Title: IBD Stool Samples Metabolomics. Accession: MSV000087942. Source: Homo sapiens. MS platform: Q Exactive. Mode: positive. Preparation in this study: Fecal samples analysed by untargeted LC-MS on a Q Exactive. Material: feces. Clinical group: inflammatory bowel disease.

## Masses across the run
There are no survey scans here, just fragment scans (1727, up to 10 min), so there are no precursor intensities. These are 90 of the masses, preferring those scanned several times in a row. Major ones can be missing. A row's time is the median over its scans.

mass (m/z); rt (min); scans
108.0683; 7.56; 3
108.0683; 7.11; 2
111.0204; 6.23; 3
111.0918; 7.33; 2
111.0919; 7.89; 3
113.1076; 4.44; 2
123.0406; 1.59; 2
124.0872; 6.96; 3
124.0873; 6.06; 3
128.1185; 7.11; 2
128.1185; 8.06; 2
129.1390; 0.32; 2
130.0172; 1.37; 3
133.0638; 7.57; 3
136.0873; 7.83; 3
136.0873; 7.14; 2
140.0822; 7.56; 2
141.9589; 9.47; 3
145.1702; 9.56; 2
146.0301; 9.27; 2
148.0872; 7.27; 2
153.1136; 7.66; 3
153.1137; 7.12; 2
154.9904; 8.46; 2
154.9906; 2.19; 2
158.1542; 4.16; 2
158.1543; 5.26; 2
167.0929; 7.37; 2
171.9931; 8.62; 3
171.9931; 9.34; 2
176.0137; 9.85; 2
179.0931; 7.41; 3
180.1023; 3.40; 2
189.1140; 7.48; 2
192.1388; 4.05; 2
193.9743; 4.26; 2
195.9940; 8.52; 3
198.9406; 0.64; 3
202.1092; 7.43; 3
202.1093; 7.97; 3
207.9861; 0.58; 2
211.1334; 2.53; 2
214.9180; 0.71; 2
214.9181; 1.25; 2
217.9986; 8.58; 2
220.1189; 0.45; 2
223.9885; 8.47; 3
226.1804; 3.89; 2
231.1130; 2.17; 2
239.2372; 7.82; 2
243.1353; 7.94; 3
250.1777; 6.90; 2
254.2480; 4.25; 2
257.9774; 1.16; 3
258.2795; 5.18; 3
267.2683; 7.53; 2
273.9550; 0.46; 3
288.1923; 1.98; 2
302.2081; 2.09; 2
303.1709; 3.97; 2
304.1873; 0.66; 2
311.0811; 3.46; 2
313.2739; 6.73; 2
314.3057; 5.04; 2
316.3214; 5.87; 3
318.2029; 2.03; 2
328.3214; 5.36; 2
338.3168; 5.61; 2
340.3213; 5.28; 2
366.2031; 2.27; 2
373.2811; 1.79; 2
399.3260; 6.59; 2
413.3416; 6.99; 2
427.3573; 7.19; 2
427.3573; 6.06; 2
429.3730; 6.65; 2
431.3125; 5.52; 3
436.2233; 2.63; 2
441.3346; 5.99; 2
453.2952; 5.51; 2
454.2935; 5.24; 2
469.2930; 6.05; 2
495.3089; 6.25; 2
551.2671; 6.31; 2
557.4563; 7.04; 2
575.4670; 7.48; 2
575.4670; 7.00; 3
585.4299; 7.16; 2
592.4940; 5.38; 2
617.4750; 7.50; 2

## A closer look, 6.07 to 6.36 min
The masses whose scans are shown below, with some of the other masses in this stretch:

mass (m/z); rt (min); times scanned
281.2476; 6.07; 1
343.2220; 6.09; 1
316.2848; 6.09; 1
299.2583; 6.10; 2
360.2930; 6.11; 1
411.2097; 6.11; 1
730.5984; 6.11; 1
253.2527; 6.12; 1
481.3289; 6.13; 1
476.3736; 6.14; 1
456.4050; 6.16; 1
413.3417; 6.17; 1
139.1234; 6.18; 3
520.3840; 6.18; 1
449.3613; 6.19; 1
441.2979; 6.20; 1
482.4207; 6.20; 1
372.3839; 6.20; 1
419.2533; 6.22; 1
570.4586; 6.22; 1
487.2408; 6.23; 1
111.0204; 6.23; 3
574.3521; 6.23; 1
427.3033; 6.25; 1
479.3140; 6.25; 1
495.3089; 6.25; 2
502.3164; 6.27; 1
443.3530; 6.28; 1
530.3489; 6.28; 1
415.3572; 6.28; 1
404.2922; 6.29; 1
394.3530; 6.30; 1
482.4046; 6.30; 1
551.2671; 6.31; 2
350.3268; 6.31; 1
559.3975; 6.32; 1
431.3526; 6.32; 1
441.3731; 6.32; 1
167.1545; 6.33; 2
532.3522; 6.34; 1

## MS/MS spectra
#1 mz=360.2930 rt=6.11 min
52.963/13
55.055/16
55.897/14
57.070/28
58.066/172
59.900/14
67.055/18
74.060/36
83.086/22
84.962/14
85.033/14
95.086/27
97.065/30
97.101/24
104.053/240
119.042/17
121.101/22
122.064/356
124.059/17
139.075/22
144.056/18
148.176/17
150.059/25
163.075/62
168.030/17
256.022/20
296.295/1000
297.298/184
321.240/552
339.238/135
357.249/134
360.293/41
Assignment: C20H42NO2S+; most likely C20H41NO2S as [M+H]+. No structure assigned. This scan alone may not settle the call.
Peaks:
58.066: C3H8N+
104.053: C4H10NS+
122.064: C4H12NOS+
296.295: C19H38NO+ (CH4OS lost)
360.293: C20H42NO2S+ precursor

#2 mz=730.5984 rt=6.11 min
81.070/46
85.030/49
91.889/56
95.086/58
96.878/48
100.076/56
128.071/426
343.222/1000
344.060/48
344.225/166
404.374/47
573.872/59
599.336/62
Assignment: Small ions: 128.071 C6H10NO2+, 100.076 C5H10NO+, 95.086 C7H11+.

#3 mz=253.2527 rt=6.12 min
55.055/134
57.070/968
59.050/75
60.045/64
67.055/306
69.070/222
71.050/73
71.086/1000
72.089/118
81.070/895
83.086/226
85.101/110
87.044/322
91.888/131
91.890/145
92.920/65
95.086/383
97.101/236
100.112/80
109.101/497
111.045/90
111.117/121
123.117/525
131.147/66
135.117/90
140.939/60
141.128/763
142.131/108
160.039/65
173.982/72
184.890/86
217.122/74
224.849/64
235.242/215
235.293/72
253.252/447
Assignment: Composition C17H33O+; not identified further. Likely class: Fatty Acyls.
Peaks:
55.055: C4H7+
57.070: C4H9+
59.050: C3H7O+
67.055: C5H7+
69.070: C5H9+
71.050: C4H7O+
71.086: C5H11+
81.070: C6H9+
83.086: C6H11+
85.101: C6H13+
95.086: C7H11+
97.101: C7H13+
109.101: C8H13+
111.117: C8H15+
123.117: C9H15+
135.117: C10H15+
141.128: C9H17O+
235.242: C17H31+ (H2O lost)
253.252: C17H33O+ precursor

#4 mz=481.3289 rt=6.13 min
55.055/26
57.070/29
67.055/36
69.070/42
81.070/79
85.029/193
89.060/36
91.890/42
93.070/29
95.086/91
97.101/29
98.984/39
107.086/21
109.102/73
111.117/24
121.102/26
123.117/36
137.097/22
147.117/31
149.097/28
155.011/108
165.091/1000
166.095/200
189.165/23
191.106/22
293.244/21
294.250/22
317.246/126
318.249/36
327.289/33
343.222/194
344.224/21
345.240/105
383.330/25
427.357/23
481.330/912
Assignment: Ion formula probably C29H46NaO4+.
Peaks:
69.070: C5H9+
81.070: C6H9+
85.029: C4H5O2+
95.086: C7H11+
109.102: C8H13+
165.091: C10H13O2+
317.246: C19H34NaO2+
345.240: C20H34NaO3+
481.330: C29H46NaO4+ precursor

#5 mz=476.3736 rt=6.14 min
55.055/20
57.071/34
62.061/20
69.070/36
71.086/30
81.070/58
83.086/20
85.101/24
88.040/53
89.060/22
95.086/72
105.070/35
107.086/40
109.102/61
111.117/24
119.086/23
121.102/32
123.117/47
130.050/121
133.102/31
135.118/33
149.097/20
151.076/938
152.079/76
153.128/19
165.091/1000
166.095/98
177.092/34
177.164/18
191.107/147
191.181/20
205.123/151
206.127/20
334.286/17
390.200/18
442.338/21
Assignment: Ion formula probably C29H50NO4+. Likely class: Prenol lipids.
Peaks:
81.070: C6H9+
88.040: C3H6NO2+
95.086: C7H11+
107.086: C8H11+
109.102: C8H13+
123.117: C9H15+
130.050: C5H8NO3+
151.076: C9H11O2+
165.091: C10H13O2+
191.107: C12H15O2+
205.123: C13H17O2+

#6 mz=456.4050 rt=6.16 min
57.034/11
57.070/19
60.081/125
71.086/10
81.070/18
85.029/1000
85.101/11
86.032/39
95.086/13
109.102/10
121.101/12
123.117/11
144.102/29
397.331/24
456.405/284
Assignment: Fragments are those of a acylcarnitine. Mass fits CAR 20:0, C27H53NO4, as [M+H]+.
Peaks:
60.081: C3H10N+
85.029: C4H5O2+
456.405: C27H54NO4+ precursor

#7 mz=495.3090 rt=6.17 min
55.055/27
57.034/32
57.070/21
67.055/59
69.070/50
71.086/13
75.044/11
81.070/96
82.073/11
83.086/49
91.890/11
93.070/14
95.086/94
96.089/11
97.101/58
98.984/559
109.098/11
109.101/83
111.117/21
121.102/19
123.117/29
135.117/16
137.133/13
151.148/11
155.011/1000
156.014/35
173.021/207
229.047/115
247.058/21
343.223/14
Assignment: C24H48O8P+; most likely C24H47O8P as [M+H]+. No structure assigned. Likely class: Glycerophospholipids.
Peaks:
67.055: C5H7+
69.070: C5H9+
81.070: C6H9+
83.086: C6H11+
95.086: C7H11+
97.101: C7H13+
98.984: H4O4P+
109.101: C8H13+
155.011: C3H8O5P+
173.021: C3H10O6P+
229.047: C6H14O7P+

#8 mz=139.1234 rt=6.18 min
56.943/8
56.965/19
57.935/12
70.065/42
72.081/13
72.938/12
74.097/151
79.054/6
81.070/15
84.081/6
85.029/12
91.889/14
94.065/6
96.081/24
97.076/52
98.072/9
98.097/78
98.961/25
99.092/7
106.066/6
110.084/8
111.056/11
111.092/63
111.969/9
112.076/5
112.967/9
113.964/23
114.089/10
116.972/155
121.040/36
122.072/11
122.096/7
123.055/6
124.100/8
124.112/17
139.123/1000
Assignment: Ion formula probably C8H15N2+. This scan alone may not settle the call.
Peaks:
70.065: C4H8N+ (C4H7N lost)
72.081: C4H10N+ (C4H5N lost)
74.097: C4H12N+ (C4H3N lost)
81.070: C6H9+ (C2H6N2 lost)
84.081: C5H10N+ (C3H5N lost)
96.081: C6H10N+ (C2H5N lost)
97.076: C5H9N2+ (C3H6 lost)
98.097: C6H12N+ (C2H3N lost)
99.092: C5H11N2+ (C3H4 lost)
111.092: C6H11N2+ (C2H4 lost)
122.096: C8H12N+ (NH3 lost)
139.123: C8H15N2+ precursor

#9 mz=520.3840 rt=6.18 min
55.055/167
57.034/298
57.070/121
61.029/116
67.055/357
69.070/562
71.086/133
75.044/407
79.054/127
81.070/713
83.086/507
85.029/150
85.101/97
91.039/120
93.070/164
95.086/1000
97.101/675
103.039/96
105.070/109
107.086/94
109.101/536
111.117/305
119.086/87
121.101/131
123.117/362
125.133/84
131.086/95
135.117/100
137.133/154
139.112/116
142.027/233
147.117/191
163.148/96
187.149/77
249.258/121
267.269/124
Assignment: Candidate ion formulas, none certain: C27H54NO8+, score 0.77. If C27H54NO8+: peaks explained: 267.269 C18H35O+, 249.258 C18H33+, 187.149 C14H19+, 163.148 C12H19+, 147.117 C11H15+, 139.112 C9H15O+, 137.133 C10H17+, 135.117 C10H15+, 131.086 C10H11+, 125.133 C9H17+, 123.117 C9H15+, 121.101 C9H13+, 119.086 C9H11+, 111.117 C8H15+, 109.101 C8H13+, 107.086 C8H11+, 105.070 C8H9+, 103.039 C4H7O3+, 97.101 C7H13+, 95.086 C7H11+, 93.070 C7H9+, 91.039 C3H7O3+, 85.101 C6H13+, 85.029 C4H5O2+, 83.086 C6H11+, 81.070 C6H9+, 79.054 C6H7+, 75.044 C3H7O2+, 71.086 C5H11+, 69.070 C5H9+, 67.055 C5H7+, 61.029 C2H5O2+, 57.070 C4H9+, 57.034 C3H5O+, 55.055 C4H7+.

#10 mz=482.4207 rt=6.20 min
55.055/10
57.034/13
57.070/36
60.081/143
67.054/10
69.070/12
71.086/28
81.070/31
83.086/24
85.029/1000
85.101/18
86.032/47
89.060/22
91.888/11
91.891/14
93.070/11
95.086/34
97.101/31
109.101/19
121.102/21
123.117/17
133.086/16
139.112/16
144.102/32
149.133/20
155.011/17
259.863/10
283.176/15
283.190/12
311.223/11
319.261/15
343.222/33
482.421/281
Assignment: Composition C29H56NO4+; not identified further. Likely class: Fatty Acyls.
Peaks:
60.081: C3H10N+
85.029: C4H5O2+
482.421: C29H56NO4+ precursor

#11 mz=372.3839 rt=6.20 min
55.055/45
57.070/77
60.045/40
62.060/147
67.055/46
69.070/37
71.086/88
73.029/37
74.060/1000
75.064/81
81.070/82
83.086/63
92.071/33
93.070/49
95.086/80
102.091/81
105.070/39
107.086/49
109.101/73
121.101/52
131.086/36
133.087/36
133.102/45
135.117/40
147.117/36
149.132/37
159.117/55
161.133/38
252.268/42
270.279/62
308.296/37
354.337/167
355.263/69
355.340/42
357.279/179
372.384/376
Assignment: Candidate ion formulas, none certain: C23H50NO2+, score 0.72. The first would be C23H49NO2 as [M+H]+. If C23H50NO2+: fragments: 270.279 C17H36NO+, 135.117 C10H15+, 121.101 C9H13+, 109.101 C8H13+, 107.086 C8H11+, 102.091 C5H12NO+, 95.086 C7H11+, 93.070 C7H9+, 83.086 C6H11+, 81.070 C6H9+, 74.060 C3H8NO+, 71.086 C5H11+, 67.055 C5H7+, 62.060 C2H8NO+, 60.045 C2H6NO+, 57.070 C4H9+, 55.055 C4H7+.

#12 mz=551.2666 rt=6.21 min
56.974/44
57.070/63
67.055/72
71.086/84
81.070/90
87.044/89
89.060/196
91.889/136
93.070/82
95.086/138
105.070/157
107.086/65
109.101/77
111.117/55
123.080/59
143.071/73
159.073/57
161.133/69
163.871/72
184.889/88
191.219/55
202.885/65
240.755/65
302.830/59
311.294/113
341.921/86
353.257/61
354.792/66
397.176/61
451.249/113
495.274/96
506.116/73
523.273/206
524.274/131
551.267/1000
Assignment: Neutral losses: CO to 523.273. Small ions: 161.133 C12H17+, 143.071 C7H11O3+, 123.080 C8H11O+, 111.117 C8H15+, 109.101 C8H13+, 107.086 C8H11+, 105.070 C8H9+, 95.086 C7H11+, 93.070 C7H9+, 89.060 C4H9O2+, 87.044 C4H7O2+, 81.070 C6H9+, 71.086 C5H11+, 67.055 C5H7+, 57.070 C4H9+. Candidate ion formulas, none certain: C29H43O8S+, score 0.09.

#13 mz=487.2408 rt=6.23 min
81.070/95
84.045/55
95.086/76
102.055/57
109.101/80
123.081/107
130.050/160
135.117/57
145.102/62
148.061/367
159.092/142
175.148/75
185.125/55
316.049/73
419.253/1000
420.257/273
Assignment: Small ions: 159.092 C10H11N2+, 148.061 C5H10NO4+, 145.102 C11H13+, 135.117 C10H15+, 130.050 C5H8NO3+, 123.081 C8H11O+, 109.101 C8H13+, 102.055 C4H8NO2+, 95.086 C7H11+, 84.045 C4H6NO+, 81.070 C6H9+.

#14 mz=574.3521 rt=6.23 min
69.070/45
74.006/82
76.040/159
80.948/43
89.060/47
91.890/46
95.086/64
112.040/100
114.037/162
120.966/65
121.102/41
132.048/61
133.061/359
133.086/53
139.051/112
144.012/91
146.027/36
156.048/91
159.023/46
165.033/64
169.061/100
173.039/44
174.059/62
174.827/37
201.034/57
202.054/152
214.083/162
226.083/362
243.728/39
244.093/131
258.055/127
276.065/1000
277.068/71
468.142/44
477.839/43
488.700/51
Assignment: Small ions: 169.061 C7H9N2O3+, 139.051 C6H7N2O2+, 133.086 C6H13O3+, 112.040 C5H6NO2+, 95.086 C7H11+, 76.040 C2H6NO2+. Candidate ion formulas, none certain: C28H52N3O7S+, score 0.08.

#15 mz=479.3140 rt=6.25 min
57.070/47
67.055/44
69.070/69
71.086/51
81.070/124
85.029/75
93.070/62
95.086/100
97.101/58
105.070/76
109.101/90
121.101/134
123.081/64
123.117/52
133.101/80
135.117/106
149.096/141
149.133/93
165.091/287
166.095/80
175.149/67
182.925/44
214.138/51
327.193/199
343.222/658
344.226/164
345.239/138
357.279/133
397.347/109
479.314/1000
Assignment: Small ions: 149.133 C11H17+, 149.096 C10H13O+, 135.117 C10H15+, 133.101 C10H13+, 123.117 C9H15+, 123.081 C8H11O+, 121.101 C9H13+, 109.101 C8H13+, 105.070 C8H9+, 97.101 C7H13+, 95.086 C7H11+, 93.070 C7H9+, 85.029 C4H5O2+, 81.070 C6H9+, 71.086 C5H11+, 69.070 C5H9+, 67.055 C5H7+, 57.070 C4H9+.

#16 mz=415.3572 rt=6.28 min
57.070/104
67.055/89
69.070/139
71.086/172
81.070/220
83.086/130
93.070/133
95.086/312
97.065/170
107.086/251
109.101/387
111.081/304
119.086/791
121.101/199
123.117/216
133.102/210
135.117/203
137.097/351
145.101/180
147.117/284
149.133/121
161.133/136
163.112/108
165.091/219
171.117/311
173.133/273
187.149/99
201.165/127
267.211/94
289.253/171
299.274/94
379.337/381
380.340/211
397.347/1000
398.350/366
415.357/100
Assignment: C28H47O2+; most likely C28H46O2 as [M+H]+. No structure assigned. Likely class: Steroids and steroid derivatives.
Peaks:
57.070: C4H9+
67.055: C5H7+
69.070: C5H9+
71.086: C5H11+
81.070: C6H9+
83.086: C6H11+
93.070: C7H9+
95.086: C7H11+
97.065: C6H9O+
107.086: C8H11+
109.101: C8H13+
111.081: C7H11O+
119.086: C9H11+
121.101: C9H13+
123.117: C9H15+
133.102: C10H13+
135.117: C10H15+
137.097: C9H13O+
145.101: C11H13+
147.117: C11H15+
149.133: C11H17+
161.133: C12H17+
163.112: C11H15O+
165.091: C10H13O2+
171.117: C13H15+
173.133: C13H17+
187.149: C14H19+
201.165: C15H21+
289.253: C20H33O+
299.274: C22H35+
379.337: C28H43+ (2 H2O lost)
397.347: C28H45O+ (H2O lost)
415.357: C28H47O2+ precursor

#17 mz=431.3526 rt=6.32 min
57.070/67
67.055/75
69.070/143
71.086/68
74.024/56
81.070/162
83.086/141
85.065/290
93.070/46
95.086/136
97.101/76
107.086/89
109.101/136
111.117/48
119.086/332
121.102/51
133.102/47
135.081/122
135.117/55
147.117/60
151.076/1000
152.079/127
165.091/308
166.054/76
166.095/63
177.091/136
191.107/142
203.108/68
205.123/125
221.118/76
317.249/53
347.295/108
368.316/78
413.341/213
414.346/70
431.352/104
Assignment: Composition C28H47O3+; not identified further.
Peaks:
57.070: C4H9+
67.055: C5H7+
69.070: C5H9+
71.086: C5H11+
81.070: C6H9+
83.086: C6H11+
85.065: C5H9O+
93.070: C7H9+
95.086: C7H11+
97.101: C7H13+
107.086: C8H11+
109.101: C8H13+
111.117: C8H15+
119.086: C9H11+
121.102: C9H13+
133.102: C10H13+
135.081: C9H11O+
135.117: C10H15+
147.117: C11H15+
151.076: C9H11O2+
165.091: C10H13O2+
177.091: C11H13O2+
191.107: C12H15O2+
203.108: C13H15O2+
205.123: C13H17O2+
221.118: C13H17O3+
317.249: C21H33O2+
347.295: C23H39O2+ (C5H8O lost)
431.352: C28H47O3+ precursor

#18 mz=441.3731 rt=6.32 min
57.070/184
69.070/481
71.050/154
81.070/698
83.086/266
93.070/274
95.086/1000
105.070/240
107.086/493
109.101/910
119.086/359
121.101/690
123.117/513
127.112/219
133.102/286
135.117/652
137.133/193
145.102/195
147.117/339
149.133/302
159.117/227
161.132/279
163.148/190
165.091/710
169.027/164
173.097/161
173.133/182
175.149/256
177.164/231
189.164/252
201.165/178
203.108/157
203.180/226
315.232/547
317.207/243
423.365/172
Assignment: Composition C30H49O2+; not identified further.
Peaks:
57.070: C4H9+
69.070: C5H9+
71.050: C4H7O+
81.070: C6H9+
83.086: C6H11+
93.070: C7H9+
95.086: C7H11+
105.070: C8H9+
107.086: C8H11+
109.101: C8H13+
119.086: C9H11+
121.101: C9H13+
123.117: C9H15+
127.112: C8H15O+
133.102: C10H13+
135.117: C10H15+
137.133: C10H17+
145.102: C11H13+
147.117: C11H15+
149.133: C11H17+
159.117: C12H15+
161.132: C12H17+
163.148: C12H19+
165.091: C10H13O2+
173.097: C12H13O+
173.133: C13H17+
175.149: C13H19+
177.164: C13H21+
189.164: C14H21+
201.165: C15H21+
203.108: C13H15O2+
203.180: C15H23+
315.232: C21H31O2+

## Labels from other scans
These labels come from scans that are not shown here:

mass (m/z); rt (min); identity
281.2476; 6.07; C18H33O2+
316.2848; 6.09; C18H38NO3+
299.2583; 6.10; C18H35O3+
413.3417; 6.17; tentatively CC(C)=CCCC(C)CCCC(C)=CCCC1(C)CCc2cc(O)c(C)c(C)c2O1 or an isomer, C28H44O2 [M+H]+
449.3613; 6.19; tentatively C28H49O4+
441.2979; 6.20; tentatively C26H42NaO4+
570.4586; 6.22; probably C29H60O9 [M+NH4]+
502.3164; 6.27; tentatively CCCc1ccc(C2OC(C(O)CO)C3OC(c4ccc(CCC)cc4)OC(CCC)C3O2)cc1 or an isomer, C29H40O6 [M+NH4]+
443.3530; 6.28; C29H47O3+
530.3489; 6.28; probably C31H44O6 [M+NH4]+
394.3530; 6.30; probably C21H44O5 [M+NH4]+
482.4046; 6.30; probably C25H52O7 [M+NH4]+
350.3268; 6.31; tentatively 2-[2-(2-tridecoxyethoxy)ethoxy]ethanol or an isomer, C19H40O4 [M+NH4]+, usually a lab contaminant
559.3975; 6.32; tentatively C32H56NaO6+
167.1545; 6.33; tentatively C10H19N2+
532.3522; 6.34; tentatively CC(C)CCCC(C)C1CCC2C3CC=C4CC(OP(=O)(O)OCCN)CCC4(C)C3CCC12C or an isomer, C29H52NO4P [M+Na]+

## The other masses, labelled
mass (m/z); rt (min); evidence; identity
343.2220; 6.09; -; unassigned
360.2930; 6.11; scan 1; probably C20H41NO2S [M+H]+
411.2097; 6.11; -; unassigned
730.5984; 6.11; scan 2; unassigned
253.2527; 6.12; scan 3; C17H33O+
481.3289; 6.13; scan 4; tentatively C29H46NaO4+
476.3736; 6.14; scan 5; tentatively C29H50NO4+
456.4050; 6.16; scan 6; CAR 20:0, C27H53NO4 [M+H]+
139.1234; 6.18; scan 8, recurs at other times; tentatively C8H15N2+ (perhaps background, or a peak's tail)
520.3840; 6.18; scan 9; unassigned
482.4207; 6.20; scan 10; C29H56NO4+
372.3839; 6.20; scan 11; unassigned
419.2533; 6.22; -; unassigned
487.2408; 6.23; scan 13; unassigned
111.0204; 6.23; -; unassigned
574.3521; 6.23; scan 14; unassigned
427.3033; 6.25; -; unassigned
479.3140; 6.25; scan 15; unassigned
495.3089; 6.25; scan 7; probably C24H47O8P [M+H]+
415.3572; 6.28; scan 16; probably C28H46O2 [M+H]+
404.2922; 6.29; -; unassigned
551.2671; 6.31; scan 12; unassigned
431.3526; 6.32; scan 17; C28H47O3+
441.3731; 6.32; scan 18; C30H49O2+